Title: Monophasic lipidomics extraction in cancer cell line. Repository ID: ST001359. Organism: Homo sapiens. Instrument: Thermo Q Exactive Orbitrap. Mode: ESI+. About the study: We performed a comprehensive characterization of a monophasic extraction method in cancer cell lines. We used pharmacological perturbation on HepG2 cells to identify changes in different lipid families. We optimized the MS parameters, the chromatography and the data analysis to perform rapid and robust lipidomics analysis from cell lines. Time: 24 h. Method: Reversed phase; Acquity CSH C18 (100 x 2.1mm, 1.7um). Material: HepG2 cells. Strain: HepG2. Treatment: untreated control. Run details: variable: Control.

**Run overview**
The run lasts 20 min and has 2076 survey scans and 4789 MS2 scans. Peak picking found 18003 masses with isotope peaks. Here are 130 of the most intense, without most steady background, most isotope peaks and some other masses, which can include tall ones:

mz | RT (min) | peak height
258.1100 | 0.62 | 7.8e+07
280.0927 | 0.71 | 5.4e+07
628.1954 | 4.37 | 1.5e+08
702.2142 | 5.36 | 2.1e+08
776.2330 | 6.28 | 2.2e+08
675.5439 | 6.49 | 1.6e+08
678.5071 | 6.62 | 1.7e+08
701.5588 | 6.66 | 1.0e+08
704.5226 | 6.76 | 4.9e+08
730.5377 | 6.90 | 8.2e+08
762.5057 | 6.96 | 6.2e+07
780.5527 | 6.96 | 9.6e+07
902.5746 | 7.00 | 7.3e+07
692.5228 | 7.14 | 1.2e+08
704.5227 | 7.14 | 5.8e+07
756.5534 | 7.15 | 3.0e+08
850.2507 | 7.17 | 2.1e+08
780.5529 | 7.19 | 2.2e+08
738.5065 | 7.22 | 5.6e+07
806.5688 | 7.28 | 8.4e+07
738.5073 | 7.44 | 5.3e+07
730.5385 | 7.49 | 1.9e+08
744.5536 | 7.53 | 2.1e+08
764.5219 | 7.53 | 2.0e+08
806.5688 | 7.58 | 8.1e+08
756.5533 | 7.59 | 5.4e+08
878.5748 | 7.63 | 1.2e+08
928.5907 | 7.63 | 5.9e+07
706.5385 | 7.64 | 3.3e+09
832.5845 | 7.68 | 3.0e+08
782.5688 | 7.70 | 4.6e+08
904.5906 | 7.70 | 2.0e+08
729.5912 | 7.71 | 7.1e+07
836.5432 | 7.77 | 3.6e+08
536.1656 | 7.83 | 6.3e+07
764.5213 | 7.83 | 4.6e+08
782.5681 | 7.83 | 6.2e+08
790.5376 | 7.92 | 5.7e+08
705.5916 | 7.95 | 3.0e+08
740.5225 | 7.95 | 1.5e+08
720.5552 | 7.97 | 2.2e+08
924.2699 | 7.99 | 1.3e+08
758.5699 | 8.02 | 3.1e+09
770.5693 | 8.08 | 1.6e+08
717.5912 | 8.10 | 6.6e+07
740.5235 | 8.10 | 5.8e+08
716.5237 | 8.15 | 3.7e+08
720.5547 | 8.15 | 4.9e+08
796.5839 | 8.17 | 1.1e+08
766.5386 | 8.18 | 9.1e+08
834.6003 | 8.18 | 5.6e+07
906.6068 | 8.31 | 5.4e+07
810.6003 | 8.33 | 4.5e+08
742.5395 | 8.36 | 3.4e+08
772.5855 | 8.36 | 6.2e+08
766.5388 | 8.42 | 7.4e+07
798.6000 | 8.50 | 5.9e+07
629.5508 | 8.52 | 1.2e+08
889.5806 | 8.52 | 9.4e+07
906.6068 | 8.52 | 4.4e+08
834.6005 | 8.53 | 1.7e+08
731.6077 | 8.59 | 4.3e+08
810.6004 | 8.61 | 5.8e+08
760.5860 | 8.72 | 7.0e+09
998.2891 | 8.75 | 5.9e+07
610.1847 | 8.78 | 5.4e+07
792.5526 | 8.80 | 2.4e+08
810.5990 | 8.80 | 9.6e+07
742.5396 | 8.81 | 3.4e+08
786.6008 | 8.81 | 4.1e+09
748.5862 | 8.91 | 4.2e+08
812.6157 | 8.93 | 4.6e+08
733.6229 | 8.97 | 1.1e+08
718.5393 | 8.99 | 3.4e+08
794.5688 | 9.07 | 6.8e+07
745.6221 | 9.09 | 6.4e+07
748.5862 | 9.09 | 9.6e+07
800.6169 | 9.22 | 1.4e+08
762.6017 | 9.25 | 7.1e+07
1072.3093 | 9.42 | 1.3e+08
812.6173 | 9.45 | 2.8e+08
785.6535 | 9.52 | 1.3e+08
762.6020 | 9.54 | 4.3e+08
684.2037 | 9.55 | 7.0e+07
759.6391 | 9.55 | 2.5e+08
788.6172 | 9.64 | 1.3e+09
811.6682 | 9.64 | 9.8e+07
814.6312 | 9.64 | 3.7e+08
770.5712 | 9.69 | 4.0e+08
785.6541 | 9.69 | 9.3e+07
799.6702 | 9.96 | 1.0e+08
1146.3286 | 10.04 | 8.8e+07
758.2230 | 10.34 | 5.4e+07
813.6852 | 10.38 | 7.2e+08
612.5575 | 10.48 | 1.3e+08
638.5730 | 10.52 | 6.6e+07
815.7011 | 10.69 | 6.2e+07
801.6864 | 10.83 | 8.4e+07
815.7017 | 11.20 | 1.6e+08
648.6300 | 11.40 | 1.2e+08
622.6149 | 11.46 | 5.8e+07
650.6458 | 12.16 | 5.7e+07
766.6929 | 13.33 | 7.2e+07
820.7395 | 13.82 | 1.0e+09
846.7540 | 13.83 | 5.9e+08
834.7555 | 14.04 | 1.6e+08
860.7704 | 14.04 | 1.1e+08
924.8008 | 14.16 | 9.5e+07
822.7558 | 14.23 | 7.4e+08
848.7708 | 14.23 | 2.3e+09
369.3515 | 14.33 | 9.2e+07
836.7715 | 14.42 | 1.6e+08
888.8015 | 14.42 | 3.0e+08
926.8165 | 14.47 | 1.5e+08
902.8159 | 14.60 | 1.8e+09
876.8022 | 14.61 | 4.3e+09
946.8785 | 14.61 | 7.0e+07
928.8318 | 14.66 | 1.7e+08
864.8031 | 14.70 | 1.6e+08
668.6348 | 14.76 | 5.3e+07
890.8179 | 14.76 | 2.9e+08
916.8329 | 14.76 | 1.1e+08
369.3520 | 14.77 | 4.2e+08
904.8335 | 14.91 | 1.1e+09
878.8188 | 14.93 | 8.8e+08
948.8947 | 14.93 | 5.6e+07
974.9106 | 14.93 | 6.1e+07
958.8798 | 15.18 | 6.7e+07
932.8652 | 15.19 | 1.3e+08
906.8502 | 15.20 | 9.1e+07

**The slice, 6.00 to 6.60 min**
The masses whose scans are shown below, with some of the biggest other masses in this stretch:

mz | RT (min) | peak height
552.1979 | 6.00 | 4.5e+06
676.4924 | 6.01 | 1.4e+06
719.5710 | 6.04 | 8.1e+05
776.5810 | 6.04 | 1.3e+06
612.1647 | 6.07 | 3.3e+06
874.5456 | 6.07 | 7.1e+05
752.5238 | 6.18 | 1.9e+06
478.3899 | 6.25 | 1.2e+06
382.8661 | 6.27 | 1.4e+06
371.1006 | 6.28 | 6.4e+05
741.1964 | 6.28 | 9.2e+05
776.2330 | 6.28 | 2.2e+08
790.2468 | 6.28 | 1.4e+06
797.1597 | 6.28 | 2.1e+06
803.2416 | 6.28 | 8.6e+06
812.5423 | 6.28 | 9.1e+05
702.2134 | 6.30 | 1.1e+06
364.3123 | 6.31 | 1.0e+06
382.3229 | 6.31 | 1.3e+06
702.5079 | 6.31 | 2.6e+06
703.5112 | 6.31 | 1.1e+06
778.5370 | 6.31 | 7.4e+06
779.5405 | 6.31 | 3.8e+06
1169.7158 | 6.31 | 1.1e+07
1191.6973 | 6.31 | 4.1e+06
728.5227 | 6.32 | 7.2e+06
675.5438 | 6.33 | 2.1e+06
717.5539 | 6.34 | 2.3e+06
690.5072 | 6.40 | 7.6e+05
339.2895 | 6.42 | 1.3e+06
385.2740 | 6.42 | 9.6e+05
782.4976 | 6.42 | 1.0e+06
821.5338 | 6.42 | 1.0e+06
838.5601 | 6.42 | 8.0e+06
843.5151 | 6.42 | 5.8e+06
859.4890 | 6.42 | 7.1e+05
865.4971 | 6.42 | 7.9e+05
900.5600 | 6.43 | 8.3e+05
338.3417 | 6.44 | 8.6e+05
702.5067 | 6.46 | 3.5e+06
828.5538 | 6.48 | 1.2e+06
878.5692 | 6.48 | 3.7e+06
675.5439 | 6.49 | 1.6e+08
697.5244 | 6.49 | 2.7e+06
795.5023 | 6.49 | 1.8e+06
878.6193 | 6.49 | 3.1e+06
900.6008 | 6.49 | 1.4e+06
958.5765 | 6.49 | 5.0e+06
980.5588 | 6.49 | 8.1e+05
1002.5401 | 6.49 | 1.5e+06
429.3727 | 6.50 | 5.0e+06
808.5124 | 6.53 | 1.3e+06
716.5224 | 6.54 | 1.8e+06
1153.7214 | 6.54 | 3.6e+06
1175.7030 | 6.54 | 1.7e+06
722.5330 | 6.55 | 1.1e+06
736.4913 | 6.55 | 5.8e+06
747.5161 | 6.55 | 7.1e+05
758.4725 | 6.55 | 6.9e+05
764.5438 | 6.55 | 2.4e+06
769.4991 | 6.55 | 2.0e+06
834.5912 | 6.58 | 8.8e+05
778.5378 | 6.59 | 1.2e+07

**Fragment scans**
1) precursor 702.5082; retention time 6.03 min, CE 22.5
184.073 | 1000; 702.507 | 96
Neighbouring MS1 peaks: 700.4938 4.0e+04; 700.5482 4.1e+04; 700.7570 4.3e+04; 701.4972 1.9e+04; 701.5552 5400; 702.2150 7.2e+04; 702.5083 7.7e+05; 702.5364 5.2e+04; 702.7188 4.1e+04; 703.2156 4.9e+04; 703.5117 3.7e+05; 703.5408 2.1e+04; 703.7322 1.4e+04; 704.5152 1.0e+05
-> Lipid: PC 30:2 (C38H72NO8P, [M+H]+). Only the total of carbons and double bonds is known.
Peak formulas, by exact mass:
184.073: C5H15NO4P+
702.507: C38H73NO8P+ precursor

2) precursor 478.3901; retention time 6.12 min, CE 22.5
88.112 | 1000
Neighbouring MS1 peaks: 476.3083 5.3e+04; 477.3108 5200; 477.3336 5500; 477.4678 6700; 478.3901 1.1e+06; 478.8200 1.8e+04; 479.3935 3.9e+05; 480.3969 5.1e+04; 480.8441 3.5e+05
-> Composition C29H52NO4+; not identified further.
Peak formulas, by exact mass:
88.112: C5H14N+

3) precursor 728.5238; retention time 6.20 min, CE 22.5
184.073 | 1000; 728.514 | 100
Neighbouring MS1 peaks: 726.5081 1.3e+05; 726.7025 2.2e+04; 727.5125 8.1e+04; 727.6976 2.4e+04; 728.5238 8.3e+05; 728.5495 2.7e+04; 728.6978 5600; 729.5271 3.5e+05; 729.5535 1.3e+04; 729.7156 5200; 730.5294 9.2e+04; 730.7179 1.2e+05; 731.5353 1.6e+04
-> Lipid: PC 32:3 (C40H74NO8P, [M+H]+).
Peak formulas, by exact mass:
184.073: C5H15NO4P+
728.514: C40H75NO8P+ precursor

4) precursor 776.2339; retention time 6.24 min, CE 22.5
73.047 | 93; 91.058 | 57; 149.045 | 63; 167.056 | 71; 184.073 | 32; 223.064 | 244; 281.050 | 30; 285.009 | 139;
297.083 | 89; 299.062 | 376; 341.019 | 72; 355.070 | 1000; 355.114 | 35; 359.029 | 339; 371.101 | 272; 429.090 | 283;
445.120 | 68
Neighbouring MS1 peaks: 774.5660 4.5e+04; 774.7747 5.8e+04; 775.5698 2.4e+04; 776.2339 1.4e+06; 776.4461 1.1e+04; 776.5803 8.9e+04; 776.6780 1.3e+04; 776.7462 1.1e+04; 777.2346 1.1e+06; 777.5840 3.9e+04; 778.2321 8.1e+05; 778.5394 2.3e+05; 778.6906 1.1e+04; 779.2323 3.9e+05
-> Likely siloxane background ion.

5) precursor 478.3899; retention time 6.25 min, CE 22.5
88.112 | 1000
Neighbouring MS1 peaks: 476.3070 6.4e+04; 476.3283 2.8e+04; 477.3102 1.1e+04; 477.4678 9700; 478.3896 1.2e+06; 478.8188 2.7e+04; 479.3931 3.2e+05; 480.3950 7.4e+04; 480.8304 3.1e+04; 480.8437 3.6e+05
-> Composition C29H52NO4+; not identified further.
Peak formulas, by exact mass:
88.112: C5H14N+

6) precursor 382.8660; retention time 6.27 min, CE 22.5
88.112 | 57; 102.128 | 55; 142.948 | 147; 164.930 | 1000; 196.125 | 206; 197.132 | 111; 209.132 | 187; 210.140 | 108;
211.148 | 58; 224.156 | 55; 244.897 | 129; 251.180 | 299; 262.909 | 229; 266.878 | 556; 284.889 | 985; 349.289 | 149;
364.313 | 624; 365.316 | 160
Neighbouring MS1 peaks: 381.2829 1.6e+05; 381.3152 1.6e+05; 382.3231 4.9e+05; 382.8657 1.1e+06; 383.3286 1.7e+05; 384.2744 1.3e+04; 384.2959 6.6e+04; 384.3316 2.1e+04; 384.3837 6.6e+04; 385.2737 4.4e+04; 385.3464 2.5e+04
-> Likely inorganic or metal-containing ion. A better scan would help confirm this.

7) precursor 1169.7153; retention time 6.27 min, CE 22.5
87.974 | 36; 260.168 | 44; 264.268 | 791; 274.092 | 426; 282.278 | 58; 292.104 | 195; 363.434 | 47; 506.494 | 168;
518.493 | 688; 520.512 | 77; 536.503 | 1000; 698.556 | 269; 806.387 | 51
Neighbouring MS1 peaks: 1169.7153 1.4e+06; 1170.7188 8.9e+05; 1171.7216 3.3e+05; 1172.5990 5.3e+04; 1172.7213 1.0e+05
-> Tentative composition C57H105N2O22+. Likely class: Sphingolipids.
Peak formulas, by exact mass:
264.268: C18H34N+
274.092: C11H16NO7+
282.278: C18H36NO+
292.104: C11H18NO8+
506.494: C33H64NO2+
518.493: C34H64NO2+
698.556: C40H76NO8+

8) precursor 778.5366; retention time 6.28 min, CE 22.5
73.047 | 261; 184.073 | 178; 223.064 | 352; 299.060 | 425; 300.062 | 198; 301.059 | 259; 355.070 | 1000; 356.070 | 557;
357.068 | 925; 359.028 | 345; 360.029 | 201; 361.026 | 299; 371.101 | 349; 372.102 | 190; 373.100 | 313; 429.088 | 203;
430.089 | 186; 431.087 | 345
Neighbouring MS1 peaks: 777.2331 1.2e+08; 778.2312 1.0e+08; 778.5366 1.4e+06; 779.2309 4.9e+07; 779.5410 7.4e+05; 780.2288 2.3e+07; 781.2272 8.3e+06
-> Composition C44H77NO8P+; not identified further. The spectrum may be mixed.

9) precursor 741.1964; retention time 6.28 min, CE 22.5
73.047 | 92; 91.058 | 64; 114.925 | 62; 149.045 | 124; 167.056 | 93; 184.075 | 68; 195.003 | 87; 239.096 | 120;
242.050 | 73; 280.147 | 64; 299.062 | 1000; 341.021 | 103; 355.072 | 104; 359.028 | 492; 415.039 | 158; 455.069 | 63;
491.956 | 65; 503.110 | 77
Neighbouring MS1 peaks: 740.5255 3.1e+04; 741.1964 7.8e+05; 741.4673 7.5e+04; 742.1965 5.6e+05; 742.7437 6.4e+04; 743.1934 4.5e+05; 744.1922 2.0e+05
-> Likely siloxane background ion.

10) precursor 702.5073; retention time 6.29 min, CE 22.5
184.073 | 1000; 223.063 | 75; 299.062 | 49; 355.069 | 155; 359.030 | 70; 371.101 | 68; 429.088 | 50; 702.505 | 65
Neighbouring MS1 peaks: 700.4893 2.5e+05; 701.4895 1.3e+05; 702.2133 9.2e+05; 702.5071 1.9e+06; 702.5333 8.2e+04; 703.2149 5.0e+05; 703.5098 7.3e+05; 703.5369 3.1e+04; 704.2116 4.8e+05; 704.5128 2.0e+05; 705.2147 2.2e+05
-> Fragments are those of a phosphatidylcholine. Mass fits PC 30:2, C38H72NO8P, as [M+H]+.
Peak formulas, by exact mass:
184.073: C5H15NO4P+
702.505: C38H73NO8P+ precursor

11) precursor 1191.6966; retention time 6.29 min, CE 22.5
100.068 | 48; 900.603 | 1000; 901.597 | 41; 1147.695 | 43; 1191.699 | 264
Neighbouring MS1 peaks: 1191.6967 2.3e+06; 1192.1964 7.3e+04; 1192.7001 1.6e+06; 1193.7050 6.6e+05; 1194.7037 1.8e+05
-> [M+Na]+ of C57H104N2O22; a weak lead is GM3 t18:0/16:1, CCCCCCCCCC=CCCCCC(=O)NC(COC1OC(CO)C(OC2OC(CO)C(O)C(OC3(C(=O)O)CC(O)C(NC(C)=O)C(C(O)C(O)CO)O3)C2O)C(O)C1O)C(O)C(O)CCCCCCCCCCCCCC or something close to it.

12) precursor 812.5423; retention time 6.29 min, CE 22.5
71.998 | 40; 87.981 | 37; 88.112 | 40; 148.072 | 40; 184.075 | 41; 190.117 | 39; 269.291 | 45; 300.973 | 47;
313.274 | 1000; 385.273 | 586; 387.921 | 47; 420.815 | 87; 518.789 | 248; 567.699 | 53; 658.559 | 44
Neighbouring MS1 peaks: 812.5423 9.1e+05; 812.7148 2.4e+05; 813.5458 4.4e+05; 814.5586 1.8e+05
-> Tentative composition C44H79NO10P+.
Peak formulas, by exact mass:
184.075: C12H10NO+
300.973: C10H6O9P+
313.274: C19H37O3+
658.559: C38H76NO7+

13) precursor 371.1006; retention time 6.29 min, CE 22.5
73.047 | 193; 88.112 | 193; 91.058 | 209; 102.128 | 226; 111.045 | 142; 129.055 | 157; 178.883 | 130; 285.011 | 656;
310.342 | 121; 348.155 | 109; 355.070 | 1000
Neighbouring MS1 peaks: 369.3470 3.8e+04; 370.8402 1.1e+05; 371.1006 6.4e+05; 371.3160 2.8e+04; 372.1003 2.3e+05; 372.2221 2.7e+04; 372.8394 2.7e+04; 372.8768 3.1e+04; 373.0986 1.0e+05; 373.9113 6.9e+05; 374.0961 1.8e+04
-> Likely siloxane background ion.

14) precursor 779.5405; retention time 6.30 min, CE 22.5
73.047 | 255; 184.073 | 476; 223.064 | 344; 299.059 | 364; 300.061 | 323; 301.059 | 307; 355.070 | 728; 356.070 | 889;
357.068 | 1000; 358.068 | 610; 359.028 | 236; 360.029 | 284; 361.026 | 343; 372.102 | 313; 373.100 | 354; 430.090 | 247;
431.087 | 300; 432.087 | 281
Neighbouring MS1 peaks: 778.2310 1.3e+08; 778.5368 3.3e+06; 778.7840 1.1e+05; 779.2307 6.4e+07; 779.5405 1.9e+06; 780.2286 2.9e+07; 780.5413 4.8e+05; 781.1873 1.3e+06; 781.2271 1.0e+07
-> Tentative composition C44H77NO8P+. The selected precursor is its M+1 isotope peak. The spectrum may be mixed.

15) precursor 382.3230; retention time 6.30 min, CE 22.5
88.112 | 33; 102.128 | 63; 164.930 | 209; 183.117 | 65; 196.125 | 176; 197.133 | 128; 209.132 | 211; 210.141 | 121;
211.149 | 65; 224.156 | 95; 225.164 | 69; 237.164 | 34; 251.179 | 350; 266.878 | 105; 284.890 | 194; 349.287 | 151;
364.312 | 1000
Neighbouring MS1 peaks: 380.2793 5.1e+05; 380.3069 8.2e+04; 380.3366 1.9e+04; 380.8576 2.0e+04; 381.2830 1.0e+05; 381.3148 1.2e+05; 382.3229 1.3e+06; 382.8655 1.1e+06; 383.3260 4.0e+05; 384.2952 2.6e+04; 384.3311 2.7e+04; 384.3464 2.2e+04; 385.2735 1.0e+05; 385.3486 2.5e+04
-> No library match. No formula scored well. Mass differences fit H2O to 364.312. By mass alone: 102.128 C6H16N+.

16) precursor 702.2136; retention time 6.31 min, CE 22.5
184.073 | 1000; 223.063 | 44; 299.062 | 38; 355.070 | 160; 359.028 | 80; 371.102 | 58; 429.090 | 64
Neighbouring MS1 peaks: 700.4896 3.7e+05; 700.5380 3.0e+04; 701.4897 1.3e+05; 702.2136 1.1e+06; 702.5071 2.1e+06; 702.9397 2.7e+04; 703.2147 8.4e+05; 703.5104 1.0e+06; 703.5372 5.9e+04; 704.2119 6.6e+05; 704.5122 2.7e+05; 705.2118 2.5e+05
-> Likely siloxane background ion. The spectrum may be mixed.

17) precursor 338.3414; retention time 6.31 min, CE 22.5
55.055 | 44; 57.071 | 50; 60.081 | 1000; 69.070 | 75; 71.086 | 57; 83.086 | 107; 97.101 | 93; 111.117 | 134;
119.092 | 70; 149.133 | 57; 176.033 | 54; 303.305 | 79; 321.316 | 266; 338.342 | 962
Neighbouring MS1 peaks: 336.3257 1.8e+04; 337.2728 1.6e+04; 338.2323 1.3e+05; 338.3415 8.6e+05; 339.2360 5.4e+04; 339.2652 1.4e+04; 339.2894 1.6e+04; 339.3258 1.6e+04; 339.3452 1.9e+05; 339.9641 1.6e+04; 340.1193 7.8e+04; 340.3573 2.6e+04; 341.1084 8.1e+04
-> Ion C22H44NO+, likely [M+H]+ of C22H43NO; structure open.
Peak formulas, by exact mass:
55.055: C4H7+
57.071: C4H9+
60.081: C3H10N+
69.070: C5H9+
71.086: C5H11+
83.086: C6H11+
97.101: C7H13+
111.117: C8H15+
149.133: C11H17+
303.305: C22H39+ (loss of H2O + NH3)
321.316: C22H41O+ (loss of NH3)
338.342: C22H44NO+ precursor

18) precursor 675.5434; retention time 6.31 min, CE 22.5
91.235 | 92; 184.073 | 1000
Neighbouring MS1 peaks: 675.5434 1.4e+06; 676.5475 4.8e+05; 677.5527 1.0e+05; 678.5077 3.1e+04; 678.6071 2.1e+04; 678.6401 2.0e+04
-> Probably SM 32:1;O2, C37H75N2O6P, as [M+H]+. A better scan would help confirm this.
Peak formulas, by exact mass:
184.073: C5H15NO4P+

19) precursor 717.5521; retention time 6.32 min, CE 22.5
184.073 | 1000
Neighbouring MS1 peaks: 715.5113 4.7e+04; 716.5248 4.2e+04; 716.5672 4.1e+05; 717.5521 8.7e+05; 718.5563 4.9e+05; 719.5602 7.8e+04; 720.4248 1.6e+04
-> Tentatively the lipid SM 34:2;O3 (C39H77N2O7P, [M+H]+).
Peak formulas, by exact mass:
184.073: C5H15NO4P+

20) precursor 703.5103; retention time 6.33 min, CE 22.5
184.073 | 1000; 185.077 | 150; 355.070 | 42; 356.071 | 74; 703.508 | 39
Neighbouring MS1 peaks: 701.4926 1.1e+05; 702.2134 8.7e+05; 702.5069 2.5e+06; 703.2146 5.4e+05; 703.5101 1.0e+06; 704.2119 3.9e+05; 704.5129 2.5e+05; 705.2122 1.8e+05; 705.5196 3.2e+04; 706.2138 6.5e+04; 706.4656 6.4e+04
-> Probably PC 30:2, C38H72NO8P, as [M+H]+. The selected precursor is its M+1 isotope peak.

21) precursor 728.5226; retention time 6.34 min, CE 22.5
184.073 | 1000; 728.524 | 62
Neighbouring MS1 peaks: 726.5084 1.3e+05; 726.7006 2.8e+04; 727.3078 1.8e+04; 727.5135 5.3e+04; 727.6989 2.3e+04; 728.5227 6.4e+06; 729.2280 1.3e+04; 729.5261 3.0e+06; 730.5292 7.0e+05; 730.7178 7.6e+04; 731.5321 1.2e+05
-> Lipid PC 32:3 (C40H74NO8P, [M+H]+); chains and positions are not fixed.
Peak formulas, by exact mass:
184.073: C5H15NO4P+
728.524: C40H75NO8P+ precursor

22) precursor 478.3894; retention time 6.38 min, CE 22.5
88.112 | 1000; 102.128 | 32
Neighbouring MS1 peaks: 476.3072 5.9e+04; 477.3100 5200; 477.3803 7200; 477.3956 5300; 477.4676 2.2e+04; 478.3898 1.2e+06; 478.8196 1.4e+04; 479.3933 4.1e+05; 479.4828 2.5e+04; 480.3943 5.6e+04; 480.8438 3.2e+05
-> Composition C29H52NO4+; not identified further.
Peak formulas, by exact mass:
88.112: C5H14N+

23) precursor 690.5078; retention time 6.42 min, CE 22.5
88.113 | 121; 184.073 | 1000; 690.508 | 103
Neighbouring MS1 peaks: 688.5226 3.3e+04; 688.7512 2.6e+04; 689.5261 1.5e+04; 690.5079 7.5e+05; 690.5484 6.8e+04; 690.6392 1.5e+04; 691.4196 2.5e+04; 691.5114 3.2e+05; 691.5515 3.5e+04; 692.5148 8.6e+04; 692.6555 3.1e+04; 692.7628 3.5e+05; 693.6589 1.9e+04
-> Lipid: PC 29:1 (C37H72NO8P, [M+H]+).
Peak formulas, by exact mass:
88.113: C5H14N+
184.073: C5H15NO4P+
690.508: C37H73NO8P+ precursor

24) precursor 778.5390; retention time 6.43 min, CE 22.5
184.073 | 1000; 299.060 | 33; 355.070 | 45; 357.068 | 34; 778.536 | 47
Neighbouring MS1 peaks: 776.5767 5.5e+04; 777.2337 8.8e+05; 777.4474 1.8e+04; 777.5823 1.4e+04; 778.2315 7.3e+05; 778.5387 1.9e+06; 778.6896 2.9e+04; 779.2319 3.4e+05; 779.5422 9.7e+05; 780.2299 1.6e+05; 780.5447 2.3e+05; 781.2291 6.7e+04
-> Level 3: PC 36:6 | C44H76NO8P | [M+H]+.
Peak formulas, by exact mass:
184.073: C5H15NO4P+
778.536: C44H77NO8P+ precursor

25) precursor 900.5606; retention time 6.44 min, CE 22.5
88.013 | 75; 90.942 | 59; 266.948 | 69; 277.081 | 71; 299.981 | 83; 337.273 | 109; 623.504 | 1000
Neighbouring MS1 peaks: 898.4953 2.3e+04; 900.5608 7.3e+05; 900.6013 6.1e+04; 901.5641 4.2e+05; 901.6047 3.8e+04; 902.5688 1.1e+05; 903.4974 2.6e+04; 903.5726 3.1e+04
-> phosphatidylinositol; PI 38:6; C47H79O13P; [M+NH4]+. Sum composition; the individual chains are not resolved.
Peak formulas, by exact mass:
337.273: C21H37O3+

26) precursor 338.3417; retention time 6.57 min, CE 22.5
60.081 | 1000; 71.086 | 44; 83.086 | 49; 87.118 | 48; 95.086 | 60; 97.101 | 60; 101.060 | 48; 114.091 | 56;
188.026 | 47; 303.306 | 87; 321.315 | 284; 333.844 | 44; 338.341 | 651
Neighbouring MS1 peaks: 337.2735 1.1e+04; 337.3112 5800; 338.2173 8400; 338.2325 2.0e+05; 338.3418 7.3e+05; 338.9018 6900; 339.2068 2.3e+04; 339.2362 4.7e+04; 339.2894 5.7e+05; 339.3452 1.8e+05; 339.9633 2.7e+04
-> Composition C22H44NO+; not identified further. May be an in-source fragment.
Peak formulas, by exact mass:
60.081: C3H10N+
71.086: C5H11+
83.086: C6H11+
95.086: C7H11+
97.101: C7H13+
114.091: C6H12NO+
303.306: C22H39+ (loss of H2O + NH3)
321.315: C22H41O+ (loss of NH3)
338.341: C22H44NO+ precursor

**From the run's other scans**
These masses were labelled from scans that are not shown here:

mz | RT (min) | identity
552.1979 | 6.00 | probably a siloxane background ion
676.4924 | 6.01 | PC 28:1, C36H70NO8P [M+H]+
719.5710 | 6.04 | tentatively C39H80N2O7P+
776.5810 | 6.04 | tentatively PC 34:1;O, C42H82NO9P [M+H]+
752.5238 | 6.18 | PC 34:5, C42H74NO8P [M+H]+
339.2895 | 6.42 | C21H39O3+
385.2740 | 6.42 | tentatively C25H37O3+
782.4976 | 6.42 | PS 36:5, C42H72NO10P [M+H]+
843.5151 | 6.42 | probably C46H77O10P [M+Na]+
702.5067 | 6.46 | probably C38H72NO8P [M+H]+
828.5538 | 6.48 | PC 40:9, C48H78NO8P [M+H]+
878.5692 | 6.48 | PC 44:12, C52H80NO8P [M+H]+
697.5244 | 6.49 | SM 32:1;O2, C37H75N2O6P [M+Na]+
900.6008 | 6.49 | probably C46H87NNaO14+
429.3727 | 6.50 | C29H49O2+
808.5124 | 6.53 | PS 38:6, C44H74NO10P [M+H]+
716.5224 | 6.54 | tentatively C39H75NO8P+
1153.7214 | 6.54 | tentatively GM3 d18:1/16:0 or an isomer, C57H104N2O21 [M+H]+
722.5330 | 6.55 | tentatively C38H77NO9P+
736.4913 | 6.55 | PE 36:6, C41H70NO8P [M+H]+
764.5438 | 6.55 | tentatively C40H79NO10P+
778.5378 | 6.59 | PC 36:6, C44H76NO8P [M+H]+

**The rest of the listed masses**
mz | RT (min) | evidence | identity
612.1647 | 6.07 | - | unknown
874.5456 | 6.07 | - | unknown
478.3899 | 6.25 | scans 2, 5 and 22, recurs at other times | C29H52NO4+ (perhaps background, or a peak's tail)
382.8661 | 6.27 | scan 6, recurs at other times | probably an inorganic or metal-containing ion (perhaps background, or a peak's tail)
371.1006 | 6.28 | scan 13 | probably a siloxane background ion
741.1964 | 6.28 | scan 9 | probably a siloxane background ion
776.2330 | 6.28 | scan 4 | probably a siloxane background ion
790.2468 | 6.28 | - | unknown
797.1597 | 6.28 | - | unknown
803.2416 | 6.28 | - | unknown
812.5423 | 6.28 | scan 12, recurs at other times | tentatively C44H79NO10P+ (perhaps background, or a peak's tail)
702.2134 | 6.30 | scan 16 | probably a siloxane background ion
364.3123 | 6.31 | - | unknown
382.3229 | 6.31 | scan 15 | unknown
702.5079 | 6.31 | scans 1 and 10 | PC 30:2, C38H72NO8P [M+H]+
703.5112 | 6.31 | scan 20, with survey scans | probably an isotope peak of 702.5079
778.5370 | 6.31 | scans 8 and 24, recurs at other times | PC 36:6, C44H76NO8P [M+H]+ (perhaps background, or a peak's tail)
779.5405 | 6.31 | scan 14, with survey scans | probably an isotope peak of 778.5370
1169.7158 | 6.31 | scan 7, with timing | probably [M+H]+ of the molecule that gives 1191.6973 (tentatively GM3 t18:0/16:1 or an isomer)
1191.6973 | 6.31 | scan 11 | tentatively GM3 t18:0/16:1 or an isomer, C57H104N2O22 [M+Na]+
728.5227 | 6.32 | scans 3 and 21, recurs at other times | PC 32:3, C40H74NO8P [M+H]+ (perhaps background, or a peak's tail)
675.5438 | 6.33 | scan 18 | likely SM 32:1;O2, C37H75N2O6P [M+H]+
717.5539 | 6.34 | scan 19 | tentatively SM 34:2;O3, C39H77N2O7P [M+H]+
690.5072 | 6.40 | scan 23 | PC 29:1, C37H72NO8P [M+H]+
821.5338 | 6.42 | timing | probably [M+H]+ of the molecule that gives 843.5151 (C46H77O10P)
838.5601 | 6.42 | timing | probably [M+NH4]+ of the molecule that gives 843.5151 (C46H77O10P)
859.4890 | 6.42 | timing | probably [M+K]+ of the molecule that gives 843.5151 (C46H77O10P)
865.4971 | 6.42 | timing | probably [M+2Na-H]+ of the molecule that gives 843.5151 (C46H77O10P)
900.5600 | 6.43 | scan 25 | PI 38:6, C47H79O13P [M+NH4]+
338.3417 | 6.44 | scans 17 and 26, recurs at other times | probably C22H43NO [M+H]+ (perhaps background, or a peak's tail)
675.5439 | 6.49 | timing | probably [M+H]+ of the molecule that gives 697.5244 (SM 32:1;O2)
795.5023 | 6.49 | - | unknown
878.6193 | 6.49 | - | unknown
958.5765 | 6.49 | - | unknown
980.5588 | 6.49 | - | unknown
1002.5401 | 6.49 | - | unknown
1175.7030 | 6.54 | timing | probably [M+Na]+ of the molecule that gives 1153.7214 (tentatively GM3 d18:1/16:0 or an isomer)
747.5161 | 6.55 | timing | probably [M+H]+ of the molecule that gives 764.5438 (tentatively C40H75O10P)
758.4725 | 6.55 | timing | probably [M+Na]+ of the molecule that gives 736.4913 (PE 36:6)
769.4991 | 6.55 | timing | probably [M+Na]+ of the molecule that gives 764.5438 (tentatively C40H75O10P)
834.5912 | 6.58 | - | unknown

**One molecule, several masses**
- At 6.31 min, 2 masses probably come from one molecule, tentatively GM3 t18:0/16:1 or an isomer (C57H104N2O22): 1191.6973 [M+Na]+ and 1169.7158 [M+H]+.
- At 6.42 min, 5 masses probably come from one molecule, C46H77O10P: 843.5151 [M+Na]+, 821.5338 [M+H]+, 838.5601 [M+NH4]+, 859.4890 [M+K]+ and 865.4971 [M+2Na-H]+.
- At 6.49 min, 2 masses probably come from one molecule, SM 32:1;O2 (C37H75N2O6P): 697.5244 [M+Na]+ and 675.5439 [M+H]+.
- At 6.54 min, 2 masses probably come from one molecule, tentatively GM3 d18:1/16:0 or an isomer (C57H104N2O21): 1153.7214 [M+H]+ and 1175.7030 [M+Na]+.
- At 6.55 min, 2 masses probably come from one molecule, PE 36:6 (C41H70NO8P): 736.4913 [M+H]+ and 758.4725 [M+Na]+.
- At 6.55 min, 3 masses probably come from one molecule, C40H75O10P: 764.5438 [M+NH4]+, 747.5161 [M+H]+ and 769.4991 [M+Na]+.